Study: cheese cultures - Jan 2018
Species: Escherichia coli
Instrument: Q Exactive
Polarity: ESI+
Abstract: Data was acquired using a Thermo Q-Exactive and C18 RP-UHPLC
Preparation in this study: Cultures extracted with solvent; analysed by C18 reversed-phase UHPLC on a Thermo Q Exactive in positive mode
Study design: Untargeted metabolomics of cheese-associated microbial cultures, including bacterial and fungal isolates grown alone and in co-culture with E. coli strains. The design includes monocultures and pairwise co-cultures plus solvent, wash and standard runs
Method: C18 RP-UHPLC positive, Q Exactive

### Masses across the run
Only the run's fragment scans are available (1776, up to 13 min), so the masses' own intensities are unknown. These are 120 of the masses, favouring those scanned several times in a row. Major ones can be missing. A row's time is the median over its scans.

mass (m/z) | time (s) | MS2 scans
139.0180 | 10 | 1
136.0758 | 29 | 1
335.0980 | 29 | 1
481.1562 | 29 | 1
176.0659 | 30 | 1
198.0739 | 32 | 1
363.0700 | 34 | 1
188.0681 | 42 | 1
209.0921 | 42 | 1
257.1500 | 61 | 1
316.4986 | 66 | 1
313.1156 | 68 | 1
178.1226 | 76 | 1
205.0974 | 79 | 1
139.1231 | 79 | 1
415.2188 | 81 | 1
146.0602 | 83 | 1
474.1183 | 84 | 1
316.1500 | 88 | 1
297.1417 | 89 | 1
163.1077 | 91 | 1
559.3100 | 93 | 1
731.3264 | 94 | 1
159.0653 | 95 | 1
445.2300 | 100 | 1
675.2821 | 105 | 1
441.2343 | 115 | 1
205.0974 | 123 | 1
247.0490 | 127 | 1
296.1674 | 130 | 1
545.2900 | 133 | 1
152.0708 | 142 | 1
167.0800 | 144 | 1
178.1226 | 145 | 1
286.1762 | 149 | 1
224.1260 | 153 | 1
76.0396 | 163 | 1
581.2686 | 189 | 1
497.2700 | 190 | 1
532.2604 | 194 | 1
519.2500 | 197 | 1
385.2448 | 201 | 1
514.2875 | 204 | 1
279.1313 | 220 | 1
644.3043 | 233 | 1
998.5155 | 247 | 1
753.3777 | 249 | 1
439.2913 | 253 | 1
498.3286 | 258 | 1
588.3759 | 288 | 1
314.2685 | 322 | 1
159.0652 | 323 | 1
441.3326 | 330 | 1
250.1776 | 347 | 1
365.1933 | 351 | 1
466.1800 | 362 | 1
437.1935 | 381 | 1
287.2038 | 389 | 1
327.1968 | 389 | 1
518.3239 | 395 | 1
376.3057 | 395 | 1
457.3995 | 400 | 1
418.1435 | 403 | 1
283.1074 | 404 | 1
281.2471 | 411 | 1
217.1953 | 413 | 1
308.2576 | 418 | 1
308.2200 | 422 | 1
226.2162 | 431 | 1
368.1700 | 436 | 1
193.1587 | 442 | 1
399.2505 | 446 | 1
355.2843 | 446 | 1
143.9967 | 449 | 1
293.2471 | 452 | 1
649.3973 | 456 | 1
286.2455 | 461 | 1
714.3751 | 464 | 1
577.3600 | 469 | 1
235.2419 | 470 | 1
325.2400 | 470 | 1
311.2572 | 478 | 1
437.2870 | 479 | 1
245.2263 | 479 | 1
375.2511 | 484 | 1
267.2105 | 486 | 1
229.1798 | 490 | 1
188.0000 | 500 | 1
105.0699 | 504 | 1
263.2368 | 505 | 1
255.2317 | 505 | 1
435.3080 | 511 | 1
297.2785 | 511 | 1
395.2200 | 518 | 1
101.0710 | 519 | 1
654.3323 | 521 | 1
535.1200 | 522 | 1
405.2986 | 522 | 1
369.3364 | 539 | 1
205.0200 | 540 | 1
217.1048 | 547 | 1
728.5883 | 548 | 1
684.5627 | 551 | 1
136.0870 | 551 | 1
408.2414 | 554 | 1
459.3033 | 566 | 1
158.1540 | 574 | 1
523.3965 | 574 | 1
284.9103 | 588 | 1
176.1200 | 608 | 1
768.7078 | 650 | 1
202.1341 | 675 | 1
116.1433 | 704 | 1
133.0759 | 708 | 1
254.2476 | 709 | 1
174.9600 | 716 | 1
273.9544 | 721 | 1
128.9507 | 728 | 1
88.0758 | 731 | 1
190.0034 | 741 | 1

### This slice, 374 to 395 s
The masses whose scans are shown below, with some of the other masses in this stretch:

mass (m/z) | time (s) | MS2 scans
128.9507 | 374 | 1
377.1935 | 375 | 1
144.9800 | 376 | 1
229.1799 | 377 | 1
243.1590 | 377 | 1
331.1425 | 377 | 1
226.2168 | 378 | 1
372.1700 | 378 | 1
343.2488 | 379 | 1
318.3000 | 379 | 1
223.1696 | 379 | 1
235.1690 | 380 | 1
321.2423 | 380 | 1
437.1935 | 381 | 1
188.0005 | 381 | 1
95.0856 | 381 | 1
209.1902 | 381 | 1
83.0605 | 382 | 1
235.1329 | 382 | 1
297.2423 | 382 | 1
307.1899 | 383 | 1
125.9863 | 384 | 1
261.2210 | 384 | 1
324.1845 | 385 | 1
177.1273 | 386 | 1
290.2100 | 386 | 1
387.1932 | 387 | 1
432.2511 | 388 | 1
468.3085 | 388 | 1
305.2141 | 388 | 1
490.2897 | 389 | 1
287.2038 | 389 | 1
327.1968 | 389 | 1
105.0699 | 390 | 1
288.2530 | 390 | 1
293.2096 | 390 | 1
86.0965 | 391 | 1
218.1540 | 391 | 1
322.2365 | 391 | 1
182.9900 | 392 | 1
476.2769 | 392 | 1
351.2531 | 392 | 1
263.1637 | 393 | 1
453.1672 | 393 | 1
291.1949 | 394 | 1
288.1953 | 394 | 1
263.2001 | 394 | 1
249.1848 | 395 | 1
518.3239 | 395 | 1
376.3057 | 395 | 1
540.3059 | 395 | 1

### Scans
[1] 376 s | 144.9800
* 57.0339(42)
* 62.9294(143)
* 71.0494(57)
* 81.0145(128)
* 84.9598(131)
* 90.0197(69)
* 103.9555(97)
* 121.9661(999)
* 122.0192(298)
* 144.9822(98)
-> Likely inorganic or metal-containing ion. Confidence 0.80.

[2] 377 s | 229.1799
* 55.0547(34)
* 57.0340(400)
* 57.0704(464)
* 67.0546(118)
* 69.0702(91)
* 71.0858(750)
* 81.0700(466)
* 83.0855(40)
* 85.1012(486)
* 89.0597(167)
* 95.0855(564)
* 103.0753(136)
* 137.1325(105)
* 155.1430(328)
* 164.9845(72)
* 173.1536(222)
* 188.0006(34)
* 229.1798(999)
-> A weak lead: MG 10:0, C13H26O4, [M+H-H2O]+. Confidence 0.56.
Peak formulas, by exact mass: m/z 55.0547 C4H7+; m/z 57.0340 C3H5O+; m/z 57.0704 C4H9+; m/z 67.0546 C5H7+; m/z 69.0702 C5H9+; m/z 71.0858 C5H11+; m/z 81.0700 C6H9+; m/z 83.0855 C6H11+; m/z 85.1012 C6H13+; m/z 95.0855 C7H11+; m/z 103.0753 C5H11O2+; m/z 137.1325 C10H17+; m/z 155.1430 C10H19O+; m/z 173.1536 C10H21O2+; m/z 229.1798 precursor

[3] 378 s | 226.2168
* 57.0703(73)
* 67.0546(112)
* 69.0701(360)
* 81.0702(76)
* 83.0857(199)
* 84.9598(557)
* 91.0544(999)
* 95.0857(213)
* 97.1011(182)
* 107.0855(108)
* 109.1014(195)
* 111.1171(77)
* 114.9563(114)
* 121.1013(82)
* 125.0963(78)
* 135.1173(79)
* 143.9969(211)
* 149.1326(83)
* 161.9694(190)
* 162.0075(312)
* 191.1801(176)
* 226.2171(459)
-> Tentative composition C14H28NO+. Another ion of the same compound would help confirm this. Confidence 0.79.
Peak formulas, by exact mass: m/z 57.0703 C4H9+; m/z 67.0546 C5H7+; m/z 69.0701 C5H9+; m/z 81.0702 C6H9+; m/z 83.0857 C6H11+; m/z 91.0544 C7H7+; m/z 95.0857 C7H11+; m/z 97.1011 C7H13+; m/z 107.0855 C8H11+; m/z 109.1014 C8H13+; m/z 111.1171 C8H15+; m/z 121.1013 C9H13+; m/z 125.0963 C8H13O+; m/z 149.1326 C11H17+; m/z 191.1801 C14H23+; m/z 226.2171 precursor

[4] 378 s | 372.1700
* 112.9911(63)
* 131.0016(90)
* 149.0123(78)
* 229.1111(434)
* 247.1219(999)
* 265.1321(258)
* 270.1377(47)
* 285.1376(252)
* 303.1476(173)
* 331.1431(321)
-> No confident match or formula.

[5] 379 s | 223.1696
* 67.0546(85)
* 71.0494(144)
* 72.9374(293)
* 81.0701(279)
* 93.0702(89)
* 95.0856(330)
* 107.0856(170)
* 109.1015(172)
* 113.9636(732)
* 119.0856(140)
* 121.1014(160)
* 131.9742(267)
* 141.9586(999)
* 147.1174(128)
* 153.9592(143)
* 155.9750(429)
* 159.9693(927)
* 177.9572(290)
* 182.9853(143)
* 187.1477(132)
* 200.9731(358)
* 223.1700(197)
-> Tentative composition C14H23O2+. Some main peaks are unassigned, so the spectrum may be mixed.

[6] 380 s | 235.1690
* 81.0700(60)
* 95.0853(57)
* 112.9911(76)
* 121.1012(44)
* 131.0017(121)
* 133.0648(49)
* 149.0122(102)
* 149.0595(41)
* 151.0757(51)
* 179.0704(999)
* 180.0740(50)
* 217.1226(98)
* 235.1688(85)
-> Tentative composition C15H23O2+. Some main peaks are unassigned, so the spectrum may be mixed.

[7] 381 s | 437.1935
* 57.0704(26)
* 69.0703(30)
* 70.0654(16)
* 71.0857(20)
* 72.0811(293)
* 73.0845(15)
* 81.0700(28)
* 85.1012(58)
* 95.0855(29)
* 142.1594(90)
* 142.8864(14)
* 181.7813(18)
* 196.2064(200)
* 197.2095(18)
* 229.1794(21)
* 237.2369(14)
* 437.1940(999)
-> Small ions: 142.1594 C9H20N+, 95.0855 C7H11+, 85.1012 C6H13+, 81.0700 C6H9+, 72.0811 C4H10N+, 71.0857 C5H11+, 70.0654 C4H8N+, 69.0703 C5H9+, 57.0704 C4H9+. Formula candidates: C21H29N2O8+ 0.08.

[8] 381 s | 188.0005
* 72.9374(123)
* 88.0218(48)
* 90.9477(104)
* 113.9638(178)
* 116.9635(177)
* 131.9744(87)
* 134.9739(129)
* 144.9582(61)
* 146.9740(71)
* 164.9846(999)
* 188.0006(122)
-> Likely inorganic or metal-containing ion. Confidence 0.80.

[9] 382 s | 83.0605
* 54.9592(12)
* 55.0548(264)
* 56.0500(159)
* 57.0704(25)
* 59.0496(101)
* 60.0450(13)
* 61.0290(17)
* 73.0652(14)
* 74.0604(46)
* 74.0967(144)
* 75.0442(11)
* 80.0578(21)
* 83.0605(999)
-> Ion C4H7N2+, likely [M+H]+ of C4H6N2; structure open.

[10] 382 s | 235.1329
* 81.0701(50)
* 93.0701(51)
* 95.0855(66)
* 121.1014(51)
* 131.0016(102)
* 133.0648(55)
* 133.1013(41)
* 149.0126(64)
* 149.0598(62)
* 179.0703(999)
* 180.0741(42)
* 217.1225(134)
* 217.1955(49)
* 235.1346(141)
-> Tentative composition C14H19O3+. This spectrum alone may not be enough to confirm it. Confidence 0.74.
Peak formulas, by exact mass: m/z 81.0701 C6H9+; m/z 93.0701 C7H9+; m/z 95.0855 C7H11+; m/z 121.1014 C9H13+; m/z 133.0648 C9H9O+; m/z 133.1013 C10H13+; m/z 149.0598 C9H9O2+; m/z 179.0703 C10H11O3+; m/z 217.1225 C14H17O2+; m/z 235.1346 precursor

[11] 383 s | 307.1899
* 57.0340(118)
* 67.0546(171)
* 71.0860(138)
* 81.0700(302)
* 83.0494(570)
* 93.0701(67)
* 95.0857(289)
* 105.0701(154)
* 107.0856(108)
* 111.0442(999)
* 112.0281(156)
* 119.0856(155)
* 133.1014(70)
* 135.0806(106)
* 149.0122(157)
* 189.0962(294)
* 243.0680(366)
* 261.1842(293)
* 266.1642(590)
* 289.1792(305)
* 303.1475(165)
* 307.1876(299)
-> Tentative composition C18H27O4+. Confidence 0.53.
Peak formulas, by exact mass: m/z 57.0340 C3H5O+; m/z 67.0546 C5H7+; m/z 71.0860 C5H11+; m/z 81.0700 C6H9+; m/z 83.0494 C5H7O+; m/z 93.0701 C7H9+; m/z 95.0857 C7H11+; m/z 105.0701 C8H9+; m/z 107.0856 C8H11+; m/z 111.0442 C6H7O2+; m/z 119.0856 C9H11+; m/z 133.1014 C10H13+; m/z 135.0806 C9H11O+; m/z 261.1842 C17H25O2+; m/z 289.1792 C18H25O3+; m/z 307.1876 precursor

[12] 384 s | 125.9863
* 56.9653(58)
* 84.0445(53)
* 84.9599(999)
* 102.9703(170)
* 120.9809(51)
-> Likely calcium adduct ion: CaC3H4NO2+. Confidence 0.65.

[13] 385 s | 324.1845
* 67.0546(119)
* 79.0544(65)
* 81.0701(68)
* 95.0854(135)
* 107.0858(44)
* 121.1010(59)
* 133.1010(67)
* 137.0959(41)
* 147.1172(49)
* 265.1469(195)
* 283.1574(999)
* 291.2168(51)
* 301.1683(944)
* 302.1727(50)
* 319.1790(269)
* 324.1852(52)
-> Small ions: 133.1010 C10H13+, 121.1010 C9H13+, 95.0854 C7H11+, 81.0701 C6H9+, 79.0544 C6H7+, 67.0546 C5H7+.

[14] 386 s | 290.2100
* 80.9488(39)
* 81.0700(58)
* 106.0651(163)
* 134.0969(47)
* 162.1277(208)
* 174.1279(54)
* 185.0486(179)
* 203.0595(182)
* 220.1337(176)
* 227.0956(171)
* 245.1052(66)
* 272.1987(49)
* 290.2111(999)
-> Neutral losses: H2O to 272.1987. Small ions: 174.1279 C12H16N+, 162.1277 C11H16N+, 134.0969 C9H12N+, 106.0651 C7H8N+, 81.0700 C6H9+.

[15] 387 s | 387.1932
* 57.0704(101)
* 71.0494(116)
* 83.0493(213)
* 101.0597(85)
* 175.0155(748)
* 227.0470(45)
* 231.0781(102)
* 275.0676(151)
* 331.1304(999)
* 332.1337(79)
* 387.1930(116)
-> Tentative composition C21H27N2O5+. Confidence 0.75.
Peak formulas, by exact mass: m/z 57.0704 C4H9+; m/z 71.0494 C4H7O+; m/z 83.0493 C5H7O+; m/z 101.0597 C5H9O2+; m/z 331.1304 C17H19N2O5+; m/z 387.1930 precursor

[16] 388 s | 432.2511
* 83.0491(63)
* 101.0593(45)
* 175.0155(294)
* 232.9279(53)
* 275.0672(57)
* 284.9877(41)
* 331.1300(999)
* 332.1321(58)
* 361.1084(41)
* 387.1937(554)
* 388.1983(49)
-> Neutral losses: C2H7N to 387.1937. Formula candidates: C21H39NO6P+ 0.52. The first would be C21H38NO6P as [M+H]+. Under C21H39NO6P+: fragments: 387.1937 C19H32O6P+, 331.1300 C15H24O6P+, 275.0672 C11H16O6P+, 175.0155 C6H8O4P+, 101.0593 C5H9O2+, 83.0491 C5H7O+.

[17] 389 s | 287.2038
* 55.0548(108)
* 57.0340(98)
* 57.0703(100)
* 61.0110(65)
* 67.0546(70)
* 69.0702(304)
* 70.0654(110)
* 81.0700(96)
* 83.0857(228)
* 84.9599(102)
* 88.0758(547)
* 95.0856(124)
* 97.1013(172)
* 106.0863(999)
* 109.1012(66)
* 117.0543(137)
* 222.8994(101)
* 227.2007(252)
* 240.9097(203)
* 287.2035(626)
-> Small ions: 109.1012 C8H13+, 106.0863 C4H12NO2+, 97.1013 C7H13+, 95.0856 C7H11+, 88.0758 C4H10NO+, 83.0857 C6H11+, 81.0700 C6H9+, 70.0654 C4H8N+, 69.0702 C5H9+, 67.0546 C5H7+, 57.0703 C4H9+, 57.0340 C3H5O+, 55.0548 C4H7+.

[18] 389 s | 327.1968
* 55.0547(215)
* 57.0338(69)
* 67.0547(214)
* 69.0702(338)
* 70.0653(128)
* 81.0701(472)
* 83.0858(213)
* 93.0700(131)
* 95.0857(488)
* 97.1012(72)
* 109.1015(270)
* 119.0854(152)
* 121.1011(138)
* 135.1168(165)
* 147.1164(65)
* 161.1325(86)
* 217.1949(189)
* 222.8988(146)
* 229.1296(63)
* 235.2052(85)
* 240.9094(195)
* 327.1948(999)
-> Small ions: 161.1325 C12H17+, 147.1164 C11H15+, 135.1168 C10H15+, 121.1011 C9H13+, 119.0854 C9H11+, 109.1015 C8H13+, 97.1012 C7H13+, 95.0857 C7H11+, 93.0700 C7H9+, 83.0858 C6H11+, 81.0701 C6H9+, 70.0653 C4H8N+, 69.0702 C5H9+, 67.0547 C5H7+, 57.0338 C3H5O+, 55.0547 C4H7+. Possible markers: 70.0653 (proline immonium).

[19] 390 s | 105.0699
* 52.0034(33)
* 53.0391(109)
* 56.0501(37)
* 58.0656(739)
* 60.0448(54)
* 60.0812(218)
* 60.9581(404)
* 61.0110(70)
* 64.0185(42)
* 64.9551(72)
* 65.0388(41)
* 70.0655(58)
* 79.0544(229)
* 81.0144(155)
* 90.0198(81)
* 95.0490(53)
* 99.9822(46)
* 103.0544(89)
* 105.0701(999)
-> Tentative composition C8H9+.

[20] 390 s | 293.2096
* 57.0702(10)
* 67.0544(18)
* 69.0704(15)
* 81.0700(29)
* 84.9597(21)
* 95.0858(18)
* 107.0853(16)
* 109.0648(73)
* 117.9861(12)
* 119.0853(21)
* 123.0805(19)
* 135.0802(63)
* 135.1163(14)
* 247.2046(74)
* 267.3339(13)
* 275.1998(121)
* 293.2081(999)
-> Neutral losses: H2O to 275.1998, CH2O2 to 247.2046. Small ions: 135.1163 C10H15+, 123.0805 C8H11O+, 119.0853 C9H11+, 109.0648 C7H9O+, 107.0853 C8H11+, 95.0858 C7H11+, 81.0700 C6H9+, 69.0704 C5H9+, 67.0544 C5H7+, 57.0702 C4H9+. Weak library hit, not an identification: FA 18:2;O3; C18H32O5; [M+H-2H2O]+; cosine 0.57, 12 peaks. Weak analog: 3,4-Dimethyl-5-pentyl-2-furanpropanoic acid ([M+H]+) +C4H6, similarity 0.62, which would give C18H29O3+.

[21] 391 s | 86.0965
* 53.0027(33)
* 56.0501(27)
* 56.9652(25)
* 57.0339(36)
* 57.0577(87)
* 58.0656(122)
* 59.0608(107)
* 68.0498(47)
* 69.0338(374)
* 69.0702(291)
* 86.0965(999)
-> Ion C5H12N+, likely [M+H]+ of C5H11N; structure open.

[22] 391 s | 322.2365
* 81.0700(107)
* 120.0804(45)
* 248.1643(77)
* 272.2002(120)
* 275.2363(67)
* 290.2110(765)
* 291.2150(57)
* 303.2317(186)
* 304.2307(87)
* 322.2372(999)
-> Tentative composition C19H32NO3+. Confidence 0.76.
Peak formulas, by exact mass: m/z 81.0700 C6H9+; m/z 120.0804 C8H10N+; m/z 248.1643 C15H22NO2+; m/z 272.2002 C18H26NO+; m/z 290.2110 C18H28NO2+; m/z 322.2372 precursor

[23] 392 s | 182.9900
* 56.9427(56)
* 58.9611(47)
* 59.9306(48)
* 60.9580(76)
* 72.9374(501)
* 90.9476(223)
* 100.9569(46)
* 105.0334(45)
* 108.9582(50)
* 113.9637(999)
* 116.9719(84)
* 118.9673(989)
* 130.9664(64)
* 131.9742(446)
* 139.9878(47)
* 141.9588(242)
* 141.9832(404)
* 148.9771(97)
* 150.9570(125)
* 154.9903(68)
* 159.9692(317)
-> Likely inorganic or metal-containing ion. Confidence 0.80.

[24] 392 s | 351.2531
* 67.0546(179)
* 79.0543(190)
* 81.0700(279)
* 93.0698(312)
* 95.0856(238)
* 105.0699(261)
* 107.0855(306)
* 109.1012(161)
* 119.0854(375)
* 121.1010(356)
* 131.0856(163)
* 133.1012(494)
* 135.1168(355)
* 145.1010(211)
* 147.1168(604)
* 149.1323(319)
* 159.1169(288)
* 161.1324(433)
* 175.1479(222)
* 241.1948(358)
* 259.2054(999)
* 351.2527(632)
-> Ion C21H35O4+, likely [M+H]+ of C21H34O4; structure open. Confidence 0.93.
Peak formulas, by exact mass: m/z 67.0546 C5H7+; m/z 79.0543 C6H7+; m/z 81.0700 C6H9+; m/z 93.0698 C7H9+; m/z 95.0856 C7H11+; m/z 105.0699 C8H9+; m/z 107.0855 C8H11+; m/z 109.1012 C8H13+; m/z 119.0854 C9H11+; m/z 121.1010 C9H13+; m/z 131.0856 C10H11+; m/z 133.1012 C10H13+; m/z 135.1168 C10H15+; m/z 145.1010 C11H13+; m/z 147.1168 C11H15+; m/z 149.1323 C11H17+; m/z 159.1169 C12H15+; m/z 161.1324 C12H17+; m/z 175.1479 C13H19+; m/z 241.1948 C18H25+; m/z 259.2054 C18H27O+; m/z 351.2527 precursor

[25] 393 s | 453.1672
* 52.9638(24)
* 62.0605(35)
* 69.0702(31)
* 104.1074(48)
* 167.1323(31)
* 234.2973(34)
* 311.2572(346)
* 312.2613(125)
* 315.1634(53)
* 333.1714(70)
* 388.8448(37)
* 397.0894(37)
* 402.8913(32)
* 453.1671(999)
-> Small ions: 104.1074 C5H14NO+, 69.0702 C5H9+, 62.0605 C2H8NO+.

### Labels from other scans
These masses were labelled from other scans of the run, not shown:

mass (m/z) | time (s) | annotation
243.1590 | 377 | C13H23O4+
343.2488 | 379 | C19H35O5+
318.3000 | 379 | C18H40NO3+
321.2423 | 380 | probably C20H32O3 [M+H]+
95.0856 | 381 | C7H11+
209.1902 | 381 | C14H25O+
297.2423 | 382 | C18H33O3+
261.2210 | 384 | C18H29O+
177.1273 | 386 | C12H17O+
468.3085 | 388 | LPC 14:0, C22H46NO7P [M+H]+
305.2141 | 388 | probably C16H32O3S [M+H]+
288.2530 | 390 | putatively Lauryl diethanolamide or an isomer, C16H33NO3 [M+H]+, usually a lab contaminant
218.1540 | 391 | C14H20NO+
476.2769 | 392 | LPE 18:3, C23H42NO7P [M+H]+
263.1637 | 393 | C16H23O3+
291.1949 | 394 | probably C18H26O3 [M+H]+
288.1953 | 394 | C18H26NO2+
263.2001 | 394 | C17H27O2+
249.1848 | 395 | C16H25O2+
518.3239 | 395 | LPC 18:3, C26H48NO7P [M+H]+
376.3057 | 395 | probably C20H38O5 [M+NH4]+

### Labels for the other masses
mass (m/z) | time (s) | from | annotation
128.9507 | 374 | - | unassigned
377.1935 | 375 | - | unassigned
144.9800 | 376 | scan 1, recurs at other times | probably an inorganic or metal-containing ion (perhaps background, or a peak's tail)
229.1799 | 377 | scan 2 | tentatively MG 10:0, C13H26O4 [M+H-H2O]+
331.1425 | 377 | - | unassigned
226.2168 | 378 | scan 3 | tentatively C14H28NO+
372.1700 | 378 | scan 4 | unassigned
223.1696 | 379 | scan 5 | tentatively C14H23O2+ (the spectrum may be mixed)
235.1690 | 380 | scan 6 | tentatively C15H23O2+ (the spectrum may be mixed)
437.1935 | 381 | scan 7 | unassigned
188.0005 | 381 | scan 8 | probably an inorganic or metal-containing ion
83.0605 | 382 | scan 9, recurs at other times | probably C4H6N2 [M+H]+ (perhaps background, or a peak's tail)
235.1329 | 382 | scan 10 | tentatively C14H19O3+
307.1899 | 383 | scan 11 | tentatively C18H27O4+
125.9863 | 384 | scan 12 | probably a calcium adduct ion
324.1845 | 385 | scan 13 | unassigned
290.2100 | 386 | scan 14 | unassigned
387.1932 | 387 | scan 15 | tentatively C21H27N2O5+
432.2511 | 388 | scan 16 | unassigned
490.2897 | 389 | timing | probably [M+Na]+ of the molecule that gives 468.3085 (LPC 14:0)
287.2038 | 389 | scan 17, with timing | probably [M+H-H2O]+ of the molecule that gives 305.2141 (C16H32O3S)
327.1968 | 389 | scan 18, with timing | probably [M+Na]+ of the molecule that gives 305.2141 (C16H32O3S)
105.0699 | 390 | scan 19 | tentatively C8H9+
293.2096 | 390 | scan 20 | unassigned
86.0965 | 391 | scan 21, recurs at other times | probably C5H11N [M+H]+ (perhaps background, or a peak's tail)
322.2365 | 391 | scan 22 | tentatively C19H32NO3+
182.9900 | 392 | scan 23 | probably an inorganic or metal-containing ion
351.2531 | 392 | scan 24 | probably C21H34O4 [M+H]+
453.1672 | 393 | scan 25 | unassigned
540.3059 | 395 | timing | probably [M+Na]+ of the molecule that gives 518.3239 (LPC 18:3)

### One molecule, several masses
- At 388 s, 2 masses probably come from one molecule, LPC 14:0 (C22H46NO7P): 468.3085 [M+H]+ and 490.2897 [M+Na]+.
- At 388 s, 3 masses probably come from one molecule, C16H32O3S: 305.2141 [M+H]+, 327.1968 [M+Na]+ and 287.2038 [M+H-H2O]+.
- At 395 s, 2 masses probably come from one molecule, LPC 18:3 (C26H48NO7P): 518.3239 [M+H]+ and 540.3059 [M+Na]+.